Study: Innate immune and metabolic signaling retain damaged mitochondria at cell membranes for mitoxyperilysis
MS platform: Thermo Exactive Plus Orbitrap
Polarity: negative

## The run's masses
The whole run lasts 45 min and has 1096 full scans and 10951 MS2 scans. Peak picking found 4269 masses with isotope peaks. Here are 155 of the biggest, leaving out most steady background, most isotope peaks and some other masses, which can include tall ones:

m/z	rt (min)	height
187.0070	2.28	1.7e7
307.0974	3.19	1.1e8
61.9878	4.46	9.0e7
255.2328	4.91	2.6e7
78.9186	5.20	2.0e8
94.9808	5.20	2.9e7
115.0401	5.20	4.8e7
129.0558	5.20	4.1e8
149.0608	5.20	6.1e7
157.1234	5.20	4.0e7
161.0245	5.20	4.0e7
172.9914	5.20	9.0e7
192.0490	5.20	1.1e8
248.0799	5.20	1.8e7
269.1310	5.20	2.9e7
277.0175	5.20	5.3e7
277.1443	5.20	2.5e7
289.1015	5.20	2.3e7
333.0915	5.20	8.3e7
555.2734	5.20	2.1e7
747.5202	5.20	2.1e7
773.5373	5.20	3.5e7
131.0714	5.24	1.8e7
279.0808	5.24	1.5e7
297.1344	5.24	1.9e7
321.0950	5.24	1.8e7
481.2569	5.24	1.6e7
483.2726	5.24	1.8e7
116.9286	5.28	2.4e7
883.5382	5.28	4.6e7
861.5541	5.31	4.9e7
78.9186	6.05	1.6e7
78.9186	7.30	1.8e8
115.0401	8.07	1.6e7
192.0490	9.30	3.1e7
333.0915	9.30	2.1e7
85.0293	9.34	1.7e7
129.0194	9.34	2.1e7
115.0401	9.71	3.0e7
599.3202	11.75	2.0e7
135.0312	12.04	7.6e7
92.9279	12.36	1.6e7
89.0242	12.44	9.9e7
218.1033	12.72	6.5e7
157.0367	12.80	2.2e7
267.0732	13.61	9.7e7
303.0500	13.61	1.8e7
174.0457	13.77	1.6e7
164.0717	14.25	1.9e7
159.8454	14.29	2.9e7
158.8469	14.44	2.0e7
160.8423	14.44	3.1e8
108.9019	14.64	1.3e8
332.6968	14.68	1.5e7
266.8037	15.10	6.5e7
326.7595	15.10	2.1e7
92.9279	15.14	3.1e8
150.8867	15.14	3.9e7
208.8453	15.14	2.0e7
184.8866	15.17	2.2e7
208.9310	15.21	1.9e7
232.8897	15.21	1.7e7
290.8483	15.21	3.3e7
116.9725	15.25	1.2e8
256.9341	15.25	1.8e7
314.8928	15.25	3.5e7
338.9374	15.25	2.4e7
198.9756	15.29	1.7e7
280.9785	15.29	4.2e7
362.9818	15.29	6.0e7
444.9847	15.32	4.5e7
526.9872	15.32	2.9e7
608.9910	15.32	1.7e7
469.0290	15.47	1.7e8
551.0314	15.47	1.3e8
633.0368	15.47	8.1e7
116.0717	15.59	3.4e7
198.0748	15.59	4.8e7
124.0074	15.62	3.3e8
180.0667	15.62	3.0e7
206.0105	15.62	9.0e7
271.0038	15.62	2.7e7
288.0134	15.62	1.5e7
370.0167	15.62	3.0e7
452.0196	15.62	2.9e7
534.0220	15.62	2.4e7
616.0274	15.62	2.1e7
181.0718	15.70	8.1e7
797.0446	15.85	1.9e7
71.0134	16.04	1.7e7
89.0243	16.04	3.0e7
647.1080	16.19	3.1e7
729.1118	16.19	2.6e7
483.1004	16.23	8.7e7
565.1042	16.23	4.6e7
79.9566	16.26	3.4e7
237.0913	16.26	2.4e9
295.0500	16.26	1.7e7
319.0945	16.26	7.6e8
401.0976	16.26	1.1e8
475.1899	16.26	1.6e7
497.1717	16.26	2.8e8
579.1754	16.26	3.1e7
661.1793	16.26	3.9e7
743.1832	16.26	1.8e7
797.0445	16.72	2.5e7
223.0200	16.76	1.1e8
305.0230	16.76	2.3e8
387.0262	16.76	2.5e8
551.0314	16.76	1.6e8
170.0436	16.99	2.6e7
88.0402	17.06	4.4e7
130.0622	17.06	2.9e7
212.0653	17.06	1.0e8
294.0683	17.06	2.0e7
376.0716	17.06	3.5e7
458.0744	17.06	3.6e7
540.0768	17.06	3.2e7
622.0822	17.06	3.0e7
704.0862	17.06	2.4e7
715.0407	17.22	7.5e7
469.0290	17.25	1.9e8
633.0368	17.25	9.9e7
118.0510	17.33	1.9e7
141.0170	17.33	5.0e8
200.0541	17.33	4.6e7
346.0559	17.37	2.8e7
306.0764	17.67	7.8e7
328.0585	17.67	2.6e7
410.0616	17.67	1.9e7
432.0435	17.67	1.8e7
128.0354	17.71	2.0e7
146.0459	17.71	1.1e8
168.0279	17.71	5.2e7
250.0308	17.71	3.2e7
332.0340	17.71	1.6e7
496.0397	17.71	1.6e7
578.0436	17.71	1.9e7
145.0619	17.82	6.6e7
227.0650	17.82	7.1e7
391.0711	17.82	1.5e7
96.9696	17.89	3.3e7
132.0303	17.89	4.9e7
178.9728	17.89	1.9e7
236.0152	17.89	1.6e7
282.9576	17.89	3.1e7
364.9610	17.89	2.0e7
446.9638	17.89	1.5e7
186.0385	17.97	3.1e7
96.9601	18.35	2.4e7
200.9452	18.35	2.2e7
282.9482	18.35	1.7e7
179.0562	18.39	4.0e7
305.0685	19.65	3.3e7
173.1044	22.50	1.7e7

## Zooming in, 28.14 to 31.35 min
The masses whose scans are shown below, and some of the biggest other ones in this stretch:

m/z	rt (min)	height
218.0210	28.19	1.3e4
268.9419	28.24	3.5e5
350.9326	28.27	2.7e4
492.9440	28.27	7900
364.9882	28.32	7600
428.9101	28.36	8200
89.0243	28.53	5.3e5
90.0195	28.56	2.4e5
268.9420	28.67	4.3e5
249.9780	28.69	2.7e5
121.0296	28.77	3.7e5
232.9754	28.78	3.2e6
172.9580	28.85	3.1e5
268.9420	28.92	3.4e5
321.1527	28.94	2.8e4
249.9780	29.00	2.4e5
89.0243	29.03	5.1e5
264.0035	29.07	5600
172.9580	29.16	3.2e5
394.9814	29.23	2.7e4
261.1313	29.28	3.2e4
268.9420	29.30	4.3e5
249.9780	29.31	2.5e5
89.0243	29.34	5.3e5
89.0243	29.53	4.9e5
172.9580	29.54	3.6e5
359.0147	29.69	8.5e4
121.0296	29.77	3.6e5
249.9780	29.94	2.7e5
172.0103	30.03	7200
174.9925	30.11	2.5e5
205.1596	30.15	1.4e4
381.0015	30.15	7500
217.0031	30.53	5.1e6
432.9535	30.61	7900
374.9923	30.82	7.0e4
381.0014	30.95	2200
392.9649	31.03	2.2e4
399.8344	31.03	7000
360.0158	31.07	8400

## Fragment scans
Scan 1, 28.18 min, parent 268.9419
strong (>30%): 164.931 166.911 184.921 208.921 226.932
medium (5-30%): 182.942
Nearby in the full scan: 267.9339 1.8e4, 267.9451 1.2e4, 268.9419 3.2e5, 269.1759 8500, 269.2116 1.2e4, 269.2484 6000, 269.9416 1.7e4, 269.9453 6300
Reads as inorganic or metal-containing ion. Confidence 0.80.

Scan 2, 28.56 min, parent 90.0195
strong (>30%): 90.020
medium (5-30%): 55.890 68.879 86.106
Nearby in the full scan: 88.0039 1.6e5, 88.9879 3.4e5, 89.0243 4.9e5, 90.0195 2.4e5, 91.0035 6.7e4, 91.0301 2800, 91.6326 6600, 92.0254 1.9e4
Tentative composition C2H4NO3-.

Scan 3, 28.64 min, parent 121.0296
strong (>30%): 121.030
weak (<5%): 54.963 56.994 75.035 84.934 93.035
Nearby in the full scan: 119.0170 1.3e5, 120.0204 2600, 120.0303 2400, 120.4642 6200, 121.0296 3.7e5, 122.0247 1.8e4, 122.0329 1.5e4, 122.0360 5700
Likely formula C7H6O2 ([M-H]-, ion C7H5O2-). Confidence 0.91.
Ranked candidates for C7H6O2 [M-H]-: 3-Hydroxybenzaldehyde, O=Cc1cccc(O)c1 (0.34); 2-hydroxy-4-methylidenecyclohexa-2,5-dien-1-one, C=C1C=CC(=O)C(O)=C1 (0.05); 2-Hydroxybenzaldehyde, O=Cc1ccccc1O (0.03); not listed (0.58)
Peak assignments: m/z 93.035 C6H5O- (CO lost); m/z 121.030 C7H5O2- (precursor)

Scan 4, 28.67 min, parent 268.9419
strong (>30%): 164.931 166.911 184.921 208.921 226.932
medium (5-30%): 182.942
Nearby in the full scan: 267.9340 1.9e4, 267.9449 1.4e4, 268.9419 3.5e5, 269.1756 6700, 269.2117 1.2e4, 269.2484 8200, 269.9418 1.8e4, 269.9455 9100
Reads as inorganic or metal-containing ion. Confidence 0.80.

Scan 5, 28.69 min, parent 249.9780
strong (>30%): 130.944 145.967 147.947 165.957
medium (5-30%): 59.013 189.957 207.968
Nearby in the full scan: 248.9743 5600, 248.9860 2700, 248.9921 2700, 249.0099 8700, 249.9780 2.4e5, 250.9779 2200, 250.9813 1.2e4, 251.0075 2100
Reads as inorganic or metal-containing ion. Confidence 0.80.

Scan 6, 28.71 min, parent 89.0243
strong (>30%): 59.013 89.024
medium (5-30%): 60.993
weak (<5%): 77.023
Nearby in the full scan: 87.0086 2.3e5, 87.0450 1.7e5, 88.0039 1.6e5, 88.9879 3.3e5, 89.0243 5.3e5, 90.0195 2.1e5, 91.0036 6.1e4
Tentative composition C3H5O3-. Confidence 0.72.
Peak assignments: m/z 59.013 C2H3O2- (CH2O lost); m/z 60.993 CHO3- (C2H4 lost); m/z 89.024 C3H5O3- (precursor)

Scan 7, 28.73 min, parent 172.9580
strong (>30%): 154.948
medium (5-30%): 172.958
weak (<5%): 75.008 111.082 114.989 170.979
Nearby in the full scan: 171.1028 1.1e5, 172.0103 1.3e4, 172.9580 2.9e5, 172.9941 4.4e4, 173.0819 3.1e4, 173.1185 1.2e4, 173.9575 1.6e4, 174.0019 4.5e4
Reads as inorganic or metal-containing ion. Confidence 0.80.

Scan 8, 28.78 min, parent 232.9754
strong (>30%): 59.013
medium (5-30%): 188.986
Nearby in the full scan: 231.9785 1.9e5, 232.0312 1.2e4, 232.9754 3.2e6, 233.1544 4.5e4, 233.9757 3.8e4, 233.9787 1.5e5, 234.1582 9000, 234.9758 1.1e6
Tentative formulas, best first: C7H5O7S- 0.23. Fragments with one fitting formula: 59.013 C2H3O2-.

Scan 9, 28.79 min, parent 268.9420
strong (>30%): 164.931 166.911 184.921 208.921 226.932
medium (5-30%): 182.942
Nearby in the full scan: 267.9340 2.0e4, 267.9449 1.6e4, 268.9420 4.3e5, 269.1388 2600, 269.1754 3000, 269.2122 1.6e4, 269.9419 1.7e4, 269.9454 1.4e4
Reads as inorganic or metal-containing ion. Confidence 0.80.

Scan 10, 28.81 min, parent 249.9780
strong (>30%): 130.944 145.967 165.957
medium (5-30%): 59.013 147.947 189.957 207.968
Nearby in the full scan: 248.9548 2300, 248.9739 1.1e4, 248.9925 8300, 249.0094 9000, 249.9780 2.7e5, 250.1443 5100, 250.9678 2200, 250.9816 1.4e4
Reads as inorganic or metal-containing ion. Confidence 0.80.

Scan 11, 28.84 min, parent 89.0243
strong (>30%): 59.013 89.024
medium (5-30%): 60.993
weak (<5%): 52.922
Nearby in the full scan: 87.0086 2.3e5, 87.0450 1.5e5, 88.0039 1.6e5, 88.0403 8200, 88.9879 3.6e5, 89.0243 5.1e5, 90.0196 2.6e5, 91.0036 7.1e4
Likely formula C3H6O3 ([M-H]-, ion C3H5O3-). Confidence 0.77.
Ranked candidates for C3H6O3 [M-H]-: oxetane-2,2-diol, OC1(O)CCO1 (0.04); Methoxyacetic acid, COCC(=O)O (0.04); 2-methyloxirane-2,3-diol, CC1(O)OC1O (0.04); Glyceraldehyde, O=CC(O)CO (0.03); not listed (0.85)
Peak assignments: m/z 59.013 C2H3O2- (CH2O lost); m/z 60.993 CHO3- (C2H4 lost); m/z 89.024 C3H5O3- (precursor)

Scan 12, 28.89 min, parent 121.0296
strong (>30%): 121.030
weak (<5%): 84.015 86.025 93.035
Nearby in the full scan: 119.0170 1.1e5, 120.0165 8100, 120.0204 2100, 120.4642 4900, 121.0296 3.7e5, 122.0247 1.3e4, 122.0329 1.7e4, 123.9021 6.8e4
Likely formula C7H6O2 ([M-H]-, ion C7H5O2-).

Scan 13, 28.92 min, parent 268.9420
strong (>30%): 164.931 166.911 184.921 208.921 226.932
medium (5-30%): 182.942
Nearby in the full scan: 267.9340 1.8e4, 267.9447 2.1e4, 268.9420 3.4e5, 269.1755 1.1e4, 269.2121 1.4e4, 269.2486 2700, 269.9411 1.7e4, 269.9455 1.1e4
Reads as inorganic or metal-containing ion. Confidence 0.80.

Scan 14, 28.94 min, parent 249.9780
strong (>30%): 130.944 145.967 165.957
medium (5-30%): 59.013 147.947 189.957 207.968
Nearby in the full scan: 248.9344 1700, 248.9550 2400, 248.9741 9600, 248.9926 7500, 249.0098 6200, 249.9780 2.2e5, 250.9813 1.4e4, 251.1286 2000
Reads as inorganic or metal-containing ion. Confidence 0.80.

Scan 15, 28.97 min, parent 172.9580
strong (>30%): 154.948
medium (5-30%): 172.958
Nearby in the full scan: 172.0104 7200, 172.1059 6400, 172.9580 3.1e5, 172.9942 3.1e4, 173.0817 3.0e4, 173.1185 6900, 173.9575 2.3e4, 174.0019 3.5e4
Reads as inorganic or metal-containing ion. Confidence 0.80.

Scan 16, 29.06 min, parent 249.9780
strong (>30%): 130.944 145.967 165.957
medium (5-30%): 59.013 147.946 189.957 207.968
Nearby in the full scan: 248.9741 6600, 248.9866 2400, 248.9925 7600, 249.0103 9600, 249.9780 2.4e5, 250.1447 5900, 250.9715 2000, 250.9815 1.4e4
Reads as inorganic or metal-containing ion. Confidence 0.80.

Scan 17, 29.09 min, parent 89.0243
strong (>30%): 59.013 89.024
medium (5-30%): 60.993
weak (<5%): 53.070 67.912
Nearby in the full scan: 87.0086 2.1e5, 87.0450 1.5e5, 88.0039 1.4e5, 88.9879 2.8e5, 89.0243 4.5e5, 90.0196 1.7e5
Tentative composition C3H5O3-. Confidence 0.76.
Peak assignments: m/z 59.013 C2H3O2- (CH2O lost); m/z 60.993 CHO3- (C2H4 lost); m/z 89.024 C3H5O3- (precursor)

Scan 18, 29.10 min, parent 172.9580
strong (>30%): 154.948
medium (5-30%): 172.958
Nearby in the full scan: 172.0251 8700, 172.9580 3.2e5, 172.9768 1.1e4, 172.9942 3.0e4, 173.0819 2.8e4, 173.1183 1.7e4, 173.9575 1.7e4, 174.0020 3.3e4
Reads as inorganic or metal-containing ion. Confidence 0.80.

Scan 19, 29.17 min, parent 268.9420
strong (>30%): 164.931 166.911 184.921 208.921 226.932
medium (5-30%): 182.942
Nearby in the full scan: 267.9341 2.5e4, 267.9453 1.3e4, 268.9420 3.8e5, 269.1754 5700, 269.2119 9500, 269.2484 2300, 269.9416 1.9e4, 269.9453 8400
Reads as inorganic or metal-containing ion. Confidence 0.80.

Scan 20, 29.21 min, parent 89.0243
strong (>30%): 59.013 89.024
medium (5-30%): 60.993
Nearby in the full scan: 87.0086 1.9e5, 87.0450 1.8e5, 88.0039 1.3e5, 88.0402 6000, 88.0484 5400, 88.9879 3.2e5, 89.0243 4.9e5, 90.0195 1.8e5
Tentative composition C3H5O3-. Confidence 0.73.
Ranked candidates for C3H6O3 [M-H]-: 3-hydroxypropionic acid, O=C(O)CCO (0.05); oxetane-2,2-diol, OC1(O)CCO1 (0.05); 2-methyloxirane-2,3-diol, CC1(O)OC1O (0.04); Methoxyacetic acid, COCC(=O)O (0.04); 2-(hydroxymethyl)oxiran-2-ol, OCC1(O)CO1 (0.03); not listed (0.79)
Peak assignments: m/z 59.013 C2H3O2- (CH2O lost); m/z 60.993 CHO3- (C2H4 lost); m/z 89.024 C3H5O3- (precursor)

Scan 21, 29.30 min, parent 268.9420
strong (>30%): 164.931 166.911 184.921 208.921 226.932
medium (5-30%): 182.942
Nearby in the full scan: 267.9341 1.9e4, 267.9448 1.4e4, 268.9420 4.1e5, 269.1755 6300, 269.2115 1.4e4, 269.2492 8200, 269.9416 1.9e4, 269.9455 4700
Reads as inorganic or metal-containing ion. Confidence 0.80.

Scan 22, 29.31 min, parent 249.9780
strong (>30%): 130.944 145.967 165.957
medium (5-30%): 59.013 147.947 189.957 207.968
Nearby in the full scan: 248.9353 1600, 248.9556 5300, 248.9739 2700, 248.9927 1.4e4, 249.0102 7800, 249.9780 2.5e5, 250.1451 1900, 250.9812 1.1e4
Reads as inorganic or metal-containing ion. Confidence 0.80.

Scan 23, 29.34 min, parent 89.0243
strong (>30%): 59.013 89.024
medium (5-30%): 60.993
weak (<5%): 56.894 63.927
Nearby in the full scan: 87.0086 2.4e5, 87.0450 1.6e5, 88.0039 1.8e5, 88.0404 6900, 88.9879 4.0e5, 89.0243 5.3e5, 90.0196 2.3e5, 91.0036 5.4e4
Likely formula C3H6O3 ([M-H]-, ion C3H5O3-). A better scan would help confirm this. Confidence 0.89.
Ranked candidates for C3H6O3 [M-H]-: Methoxyacetic acid, COCC(=O)O (0.26); 3-hydroxypropionic acid, O=C(O)CCO (0.10); 2-methyloxirane-2,3-diol, CC1(O)OC1O (0.09); not listed (0.55)
Peak assignments: m/z 59.013 C2H3O2- (CH2O lost); m/z 60.993 CHO3- (C2H4 lost); m/z 89.024 C3H5O3- (precursor)

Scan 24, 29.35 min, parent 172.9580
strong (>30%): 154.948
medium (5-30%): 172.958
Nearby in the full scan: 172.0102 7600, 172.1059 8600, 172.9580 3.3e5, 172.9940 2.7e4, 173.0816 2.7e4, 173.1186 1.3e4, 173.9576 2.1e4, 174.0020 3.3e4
Reads as inorganic or metal-containing ion. Confidence 0.80.

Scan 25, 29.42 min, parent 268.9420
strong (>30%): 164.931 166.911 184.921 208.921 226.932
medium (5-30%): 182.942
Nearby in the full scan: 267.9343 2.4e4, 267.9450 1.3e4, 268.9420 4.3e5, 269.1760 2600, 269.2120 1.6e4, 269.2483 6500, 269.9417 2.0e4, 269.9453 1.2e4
Reads as inorganic or metal-containing ion. Confidence 0.80.

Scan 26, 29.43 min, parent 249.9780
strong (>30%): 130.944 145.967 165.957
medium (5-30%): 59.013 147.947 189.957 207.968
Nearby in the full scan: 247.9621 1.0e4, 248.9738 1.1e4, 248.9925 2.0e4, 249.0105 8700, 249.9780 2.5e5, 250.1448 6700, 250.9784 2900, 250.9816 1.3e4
Reads as inorganic or metal-containing ion. Confidence 0.80.

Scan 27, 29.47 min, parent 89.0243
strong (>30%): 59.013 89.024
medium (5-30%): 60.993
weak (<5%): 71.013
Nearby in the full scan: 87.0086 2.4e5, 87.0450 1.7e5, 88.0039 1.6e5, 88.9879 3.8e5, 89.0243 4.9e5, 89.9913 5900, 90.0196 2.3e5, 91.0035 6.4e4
Likely formula C3H6O3 ([M-H]-, ion C3H5O3-). Confidence 0.89.
Ranked candidates for C3H6O3 [M-H]-: 3-hydroxypropionic acid, O=C(O)CCO (0.49); Dihydroxyacetone, O=C(CO)CO (0.14); oxetane-2,2-diol, OC1(O)CCO1 (0.03); not listed (0.34)
Peak assignments: m/z 59.013 C2H3O2- (CH2O lost); m/z 60.993 CHO3- (C2H4 lost); m/z 71.013 C3H3O2- (H2O lost); m/z 89.024 C3H5O3- (precursor)

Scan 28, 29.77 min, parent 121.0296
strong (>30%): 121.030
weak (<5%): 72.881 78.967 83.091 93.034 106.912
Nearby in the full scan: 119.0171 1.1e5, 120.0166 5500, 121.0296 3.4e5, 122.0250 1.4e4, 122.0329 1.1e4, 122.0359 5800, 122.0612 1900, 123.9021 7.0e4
Likely formula C7H6O2 ([M-H]-, ion C7H5O2-).

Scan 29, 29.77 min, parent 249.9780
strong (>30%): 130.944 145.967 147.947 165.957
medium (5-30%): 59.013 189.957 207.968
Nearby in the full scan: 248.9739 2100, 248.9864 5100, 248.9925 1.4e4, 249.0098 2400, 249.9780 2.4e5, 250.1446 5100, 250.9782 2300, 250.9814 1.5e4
Reads as inorganic or metal-containing ion. Confidence 0.80.

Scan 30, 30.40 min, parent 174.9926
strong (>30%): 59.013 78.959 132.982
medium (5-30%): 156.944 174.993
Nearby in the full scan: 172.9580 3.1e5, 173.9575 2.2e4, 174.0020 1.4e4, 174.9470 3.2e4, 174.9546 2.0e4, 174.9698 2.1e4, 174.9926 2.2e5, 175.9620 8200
Reads as inorganic or metal-containing ion. Confidence 0.80.

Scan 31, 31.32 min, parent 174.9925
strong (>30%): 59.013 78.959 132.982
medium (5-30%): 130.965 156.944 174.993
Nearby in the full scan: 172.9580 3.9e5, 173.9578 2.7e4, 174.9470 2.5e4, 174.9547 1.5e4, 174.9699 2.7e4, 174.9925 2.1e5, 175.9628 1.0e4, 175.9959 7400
Reads as inorganic or metal-containing ion. Confidence 0.80.

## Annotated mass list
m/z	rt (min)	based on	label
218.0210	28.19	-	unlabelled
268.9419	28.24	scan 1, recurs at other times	probably an inorganic or metal-containing ion (perhaps background, or a peak's tail)
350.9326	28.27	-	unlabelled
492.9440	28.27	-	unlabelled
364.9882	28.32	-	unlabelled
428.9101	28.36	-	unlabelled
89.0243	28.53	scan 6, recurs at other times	tentatively C3H5O3- (perhaps background, or a peak's tail)
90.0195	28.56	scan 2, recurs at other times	tentatively C2H4NO3- (perhaps background, or a peak's tail)
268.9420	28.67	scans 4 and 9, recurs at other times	probably an inorganic or metal-containing ion (perhaps background, or a peak's tail)
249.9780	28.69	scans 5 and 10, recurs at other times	probably an inorganic or metal-containing ion (perhaps background, or a peak's tail)
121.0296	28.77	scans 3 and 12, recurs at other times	probably C7H6O2 [M-H]- (perhaps background, or a peak's tail)
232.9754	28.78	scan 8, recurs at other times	unlabelled (perhaps background, or a peak's tail)
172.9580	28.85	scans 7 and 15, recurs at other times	probably an inorganic or metal-containing ion (perhaps background, or a peak's tail)
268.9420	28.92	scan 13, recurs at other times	probably an inorganic or metal-containing ion (perhaps background, or a peak's tail)
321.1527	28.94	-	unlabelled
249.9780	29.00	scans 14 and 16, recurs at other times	probably an inorganic or metal-containing ion (perhaps background, or a peak's tail)
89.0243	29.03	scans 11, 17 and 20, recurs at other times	probably C3H6O3 [M-H]- (perhaps background, or a peak's tail)
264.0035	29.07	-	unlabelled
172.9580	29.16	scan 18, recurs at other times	probably an inorganic or metal-containing ion (perhaps background, or a peak's tail)
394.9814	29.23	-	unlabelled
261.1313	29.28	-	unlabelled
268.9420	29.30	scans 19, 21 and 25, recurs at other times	probably an inorganic or metal-containing ion (perhaps background, or a peak's tail)
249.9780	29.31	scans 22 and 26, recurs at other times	probably an inorganic or metal-containing ion (perhaps background, or a peak's tail)
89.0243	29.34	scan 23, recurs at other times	probably C3H6O3 [M-H]- (perhaps background, or a peak's tail)
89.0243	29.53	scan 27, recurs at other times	probably C3H6O3 [M-H]- (perhaps background, or a peak's tail)
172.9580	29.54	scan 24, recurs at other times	probably an inorganic or metal-containing ion (perhaps background, or a peak's tail)
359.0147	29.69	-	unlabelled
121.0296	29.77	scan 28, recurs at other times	probably C7H6O2 [M-H]- (perhaps background, or a peak's tail)
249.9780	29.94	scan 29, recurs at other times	probably an inorganic or metal-containing ion (perhaps background, or a peak's tail)
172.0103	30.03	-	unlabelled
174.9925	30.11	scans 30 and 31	probably an inorganic or metal-containing ion
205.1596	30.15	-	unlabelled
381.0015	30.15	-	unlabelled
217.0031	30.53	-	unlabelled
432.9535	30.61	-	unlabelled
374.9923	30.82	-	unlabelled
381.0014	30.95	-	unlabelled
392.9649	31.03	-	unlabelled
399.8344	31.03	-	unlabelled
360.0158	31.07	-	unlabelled